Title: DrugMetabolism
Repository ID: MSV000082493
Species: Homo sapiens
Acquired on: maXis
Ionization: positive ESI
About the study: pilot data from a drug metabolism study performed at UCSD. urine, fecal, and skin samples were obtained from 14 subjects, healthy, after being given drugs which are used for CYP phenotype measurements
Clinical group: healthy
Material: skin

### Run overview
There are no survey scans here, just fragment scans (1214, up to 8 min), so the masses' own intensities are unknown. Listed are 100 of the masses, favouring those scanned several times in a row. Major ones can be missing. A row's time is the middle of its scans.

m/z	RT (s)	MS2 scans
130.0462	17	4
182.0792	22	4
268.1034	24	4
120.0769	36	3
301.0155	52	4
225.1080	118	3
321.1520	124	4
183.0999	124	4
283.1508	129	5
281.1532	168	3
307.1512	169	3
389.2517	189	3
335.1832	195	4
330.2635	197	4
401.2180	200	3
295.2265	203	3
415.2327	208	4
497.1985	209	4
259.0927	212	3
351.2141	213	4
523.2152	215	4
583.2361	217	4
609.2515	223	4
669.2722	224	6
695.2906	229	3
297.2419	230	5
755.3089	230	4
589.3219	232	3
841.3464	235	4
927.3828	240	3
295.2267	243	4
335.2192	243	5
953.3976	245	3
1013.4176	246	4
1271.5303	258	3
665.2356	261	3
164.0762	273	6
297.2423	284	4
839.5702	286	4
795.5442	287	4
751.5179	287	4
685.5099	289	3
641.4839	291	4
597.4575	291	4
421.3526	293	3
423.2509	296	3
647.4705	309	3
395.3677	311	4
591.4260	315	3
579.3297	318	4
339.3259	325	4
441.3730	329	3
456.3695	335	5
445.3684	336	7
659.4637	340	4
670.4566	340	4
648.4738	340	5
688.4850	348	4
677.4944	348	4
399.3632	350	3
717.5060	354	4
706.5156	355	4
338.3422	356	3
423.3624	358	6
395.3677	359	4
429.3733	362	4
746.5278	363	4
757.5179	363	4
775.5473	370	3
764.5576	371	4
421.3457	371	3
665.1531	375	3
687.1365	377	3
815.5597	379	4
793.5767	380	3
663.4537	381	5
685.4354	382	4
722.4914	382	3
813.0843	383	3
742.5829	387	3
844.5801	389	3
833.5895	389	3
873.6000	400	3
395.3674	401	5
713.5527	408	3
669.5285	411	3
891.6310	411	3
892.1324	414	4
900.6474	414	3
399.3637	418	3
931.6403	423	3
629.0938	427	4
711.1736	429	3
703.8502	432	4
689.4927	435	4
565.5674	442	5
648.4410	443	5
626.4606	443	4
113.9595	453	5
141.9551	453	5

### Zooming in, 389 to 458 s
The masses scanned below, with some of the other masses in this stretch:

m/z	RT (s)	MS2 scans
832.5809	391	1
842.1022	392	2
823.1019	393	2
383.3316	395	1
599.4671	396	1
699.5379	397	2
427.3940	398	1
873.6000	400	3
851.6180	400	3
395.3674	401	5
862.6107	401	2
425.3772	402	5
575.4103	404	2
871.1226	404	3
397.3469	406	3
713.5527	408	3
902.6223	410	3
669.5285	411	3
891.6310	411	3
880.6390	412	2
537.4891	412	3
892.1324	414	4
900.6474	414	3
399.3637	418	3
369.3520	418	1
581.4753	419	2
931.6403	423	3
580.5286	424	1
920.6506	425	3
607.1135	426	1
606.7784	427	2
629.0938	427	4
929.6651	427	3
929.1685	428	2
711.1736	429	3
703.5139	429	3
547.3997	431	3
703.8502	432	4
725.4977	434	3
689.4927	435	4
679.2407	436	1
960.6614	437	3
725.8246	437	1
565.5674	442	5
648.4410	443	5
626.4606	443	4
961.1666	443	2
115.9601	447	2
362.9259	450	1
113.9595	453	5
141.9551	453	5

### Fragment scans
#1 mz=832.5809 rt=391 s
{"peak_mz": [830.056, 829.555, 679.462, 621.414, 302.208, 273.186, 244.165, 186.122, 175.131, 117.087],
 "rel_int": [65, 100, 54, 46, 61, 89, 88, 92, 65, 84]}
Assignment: Best ion formula, uncertain: C48H83NO8P+. A better scan would help confirm this. Confidence 0.73.
Peaks:
  679.462 C39H68O7P+
  302.208 C19H28NO2+
  273.186 C18H25O2+
  175.131 C9H19O3+

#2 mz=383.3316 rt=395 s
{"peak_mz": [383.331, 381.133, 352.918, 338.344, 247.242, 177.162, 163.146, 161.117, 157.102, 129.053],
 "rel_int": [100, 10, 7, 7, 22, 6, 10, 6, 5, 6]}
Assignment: Best ion formula, uncertain: C27H43O+. A better scan would help confirm this.

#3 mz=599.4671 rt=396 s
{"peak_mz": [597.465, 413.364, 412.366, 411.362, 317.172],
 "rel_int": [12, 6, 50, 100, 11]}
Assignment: Best ion formula, uncertain: C38H63O5+. Confidence 0.74.
Candidates for C38H62O5 [M+H]+, with the chance of each:
  CCC(CCC(C)C1CCC2C3C(=O)C=C4CC(OC(=O)CCCCCCCC(=O)O)CCC4(C)C3CCC12C)C(C)C (in silico) (0.15)
  something else (0.85)
Peaks:
  411.362 C29H47O+
  317.172 C19H25O4+

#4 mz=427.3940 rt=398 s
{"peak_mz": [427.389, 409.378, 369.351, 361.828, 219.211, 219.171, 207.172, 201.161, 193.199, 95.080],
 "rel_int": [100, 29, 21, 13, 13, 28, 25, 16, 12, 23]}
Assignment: Ion formula C30H51O+; adduct and structure open.

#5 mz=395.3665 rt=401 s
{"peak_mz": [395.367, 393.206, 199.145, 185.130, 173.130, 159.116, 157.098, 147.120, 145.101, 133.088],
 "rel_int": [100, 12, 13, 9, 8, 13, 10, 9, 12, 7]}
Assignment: Best ion formula, uncertain: C29H47+.

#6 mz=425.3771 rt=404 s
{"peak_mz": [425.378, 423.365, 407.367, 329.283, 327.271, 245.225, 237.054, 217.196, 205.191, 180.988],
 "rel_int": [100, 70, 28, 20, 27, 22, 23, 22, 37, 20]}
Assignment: Ion formula C30H49O+; adduct and structure open.

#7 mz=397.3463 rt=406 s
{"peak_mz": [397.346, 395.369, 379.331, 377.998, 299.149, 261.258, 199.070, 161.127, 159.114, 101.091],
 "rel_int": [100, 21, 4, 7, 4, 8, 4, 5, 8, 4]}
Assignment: Best ion formula, uncertain: C28H45O+.

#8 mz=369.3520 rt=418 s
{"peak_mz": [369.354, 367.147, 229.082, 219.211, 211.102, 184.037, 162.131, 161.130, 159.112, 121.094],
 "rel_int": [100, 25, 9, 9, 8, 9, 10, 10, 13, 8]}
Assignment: Best ion formula, uncertain: C27H45+. A better scan would help confirm this.

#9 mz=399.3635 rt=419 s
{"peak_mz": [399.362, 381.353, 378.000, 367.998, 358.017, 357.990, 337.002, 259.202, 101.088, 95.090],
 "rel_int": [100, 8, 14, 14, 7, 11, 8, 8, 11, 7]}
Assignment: Best ion formula, uncertain: C28H47O+. A better scan would help confirm this.

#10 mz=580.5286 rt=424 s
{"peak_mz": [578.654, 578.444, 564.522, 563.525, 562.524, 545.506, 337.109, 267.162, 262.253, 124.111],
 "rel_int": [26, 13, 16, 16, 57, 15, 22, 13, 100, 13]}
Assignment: Best ion formula, uncertain: C36H70NO4+.

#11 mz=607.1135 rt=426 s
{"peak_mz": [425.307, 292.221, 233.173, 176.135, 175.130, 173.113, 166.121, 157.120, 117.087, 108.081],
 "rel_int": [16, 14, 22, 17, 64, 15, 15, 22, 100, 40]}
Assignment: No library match. No confident formula. Small ions: 108.081 C7H10N+.

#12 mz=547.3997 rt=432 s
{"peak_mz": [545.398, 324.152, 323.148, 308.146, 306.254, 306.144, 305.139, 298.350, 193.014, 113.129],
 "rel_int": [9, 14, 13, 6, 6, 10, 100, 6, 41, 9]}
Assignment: C33H55O6+; most likely C33H54O6 as [M+H]+. No structure assigned. Confidence 0.90. Likely class: Benzene and substituted derivatives.
Candidates for C33H54O6 [M+H]+, with the chance of each:
  Tris(2-ethylhexyl)trimellitate, CCCCC(CC)COC(=O)c1ccc(C(=O)OCC(CC)CCCC)c(C(=O)OCC(CC)CCCC)c1 (0.34)
  trioctyl benzene-1,2,4-tricarboxylate, CCCCCCCCOC(=O)c1ccc(C(=O)OCCCCCCCC)c(C(=O)OCCCCCCCC)c1 (0.21)
  CCCCCC(C)COC(=O)c1ccc(C(=O)OCCC(C)CCCC)c(C(=O)OCCCCC(C)CC)c1 (0.04)
  something else (0.41)
Peaks:
  323.148 C17H23O6+
  305.139 C17H21O5+
  193.014 C9H5O5+

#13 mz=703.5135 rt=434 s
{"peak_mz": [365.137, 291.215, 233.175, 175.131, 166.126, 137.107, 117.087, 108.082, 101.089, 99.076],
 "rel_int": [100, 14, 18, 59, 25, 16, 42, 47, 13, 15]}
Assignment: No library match. No confident formula. Small ions: 137.107 C8H13N2+, 108.082 C7H10N+.

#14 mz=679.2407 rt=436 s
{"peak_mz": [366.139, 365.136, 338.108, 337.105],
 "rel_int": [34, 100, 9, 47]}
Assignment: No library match. Candidate ion formulas, none certain: C36H39O13+ 0.24.

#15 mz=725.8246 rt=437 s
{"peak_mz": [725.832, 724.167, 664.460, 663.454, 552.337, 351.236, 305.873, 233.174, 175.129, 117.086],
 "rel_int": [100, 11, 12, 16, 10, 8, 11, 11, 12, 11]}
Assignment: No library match. No confident formula.

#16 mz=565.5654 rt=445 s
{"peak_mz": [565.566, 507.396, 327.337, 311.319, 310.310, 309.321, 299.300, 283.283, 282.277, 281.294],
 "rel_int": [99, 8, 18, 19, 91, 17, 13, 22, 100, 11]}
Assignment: [M+H]+ of C36H72N2O2; probably N-[2-(hexadecanoylamino)ethyl]octadecanamide, CCCCCCCCCCCCCCCCCC(=O)NCCNC(=O)CCCCCCCCCCCCCCC or a near isomer. Confidence 0.74. Likely class: Fatty Acyls.
Peaks:
  565.566 C36H73N2O2+ (precursor)
  327.337 C20H43N2O+
  310.310 C20H40NO+
  282.277 C18H36NO+
  281.294 C18H37N2+

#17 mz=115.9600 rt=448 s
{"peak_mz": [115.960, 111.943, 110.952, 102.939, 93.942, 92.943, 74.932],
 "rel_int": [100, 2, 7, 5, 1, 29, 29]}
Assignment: Reads as inorganic or metal-containing ion. Confidence 0.80.

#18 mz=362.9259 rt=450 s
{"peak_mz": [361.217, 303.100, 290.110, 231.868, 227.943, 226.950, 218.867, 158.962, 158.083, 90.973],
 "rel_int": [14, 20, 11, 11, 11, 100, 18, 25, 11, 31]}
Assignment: Reads as salt cluster ion. Confidence 0.80.

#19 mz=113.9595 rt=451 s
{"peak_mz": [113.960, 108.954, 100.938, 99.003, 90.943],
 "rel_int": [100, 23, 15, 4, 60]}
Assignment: Reads as inorganic or metal-containing ion. A better scan would help confirm this. Confidence 0.78.

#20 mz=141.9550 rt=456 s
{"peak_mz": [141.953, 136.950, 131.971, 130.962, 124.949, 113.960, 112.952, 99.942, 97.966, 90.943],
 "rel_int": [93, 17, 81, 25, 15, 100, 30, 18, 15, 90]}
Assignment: Reads as inorganic or metal-containing ion. Confidence 0.80.

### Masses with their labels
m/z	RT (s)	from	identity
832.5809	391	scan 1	tentatively C48H83NO8P+
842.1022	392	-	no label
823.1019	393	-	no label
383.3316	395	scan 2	tentatively C27H43O+
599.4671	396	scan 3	tentatively C38H63O5+
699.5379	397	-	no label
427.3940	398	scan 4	probably C30H51O+
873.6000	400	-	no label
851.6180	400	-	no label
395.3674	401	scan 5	tentatively C29H47+
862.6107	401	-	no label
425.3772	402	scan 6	probably C30H49O+
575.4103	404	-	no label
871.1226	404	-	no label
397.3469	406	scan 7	tentatively C28H45O+
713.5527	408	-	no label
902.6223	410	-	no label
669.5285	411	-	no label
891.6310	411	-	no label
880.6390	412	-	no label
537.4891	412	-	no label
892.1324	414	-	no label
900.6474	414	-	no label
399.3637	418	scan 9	tentatively C28H47O+
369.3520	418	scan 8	tentatively C27H45+
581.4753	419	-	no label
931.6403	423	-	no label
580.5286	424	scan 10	tentatively C36H70NO4+
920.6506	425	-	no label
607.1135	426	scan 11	no label
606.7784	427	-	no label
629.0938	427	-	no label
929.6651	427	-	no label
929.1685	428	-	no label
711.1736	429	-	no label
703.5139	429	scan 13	no label
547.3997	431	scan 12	probably C33H54O6 [M+H]+
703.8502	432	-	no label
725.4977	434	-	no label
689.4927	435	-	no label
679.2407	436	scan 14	no label
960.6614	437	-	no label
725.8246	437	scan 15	no label
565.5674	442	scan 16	likely N-[2-(hexadecanoylamino)ethyl]octadecanamide or an isomer, C36H72N2O2 [M+H]+, usually a lab contaminant
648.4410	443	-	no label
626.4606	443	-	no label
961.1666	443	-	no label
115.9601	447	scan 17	probably an inorganic or metal-containing ion
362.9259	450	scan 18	probably a salt cluster ion
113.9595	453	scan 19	probably an inorganic or metal-containing ion
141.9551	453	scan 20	probably an inorganic or metal-containing ion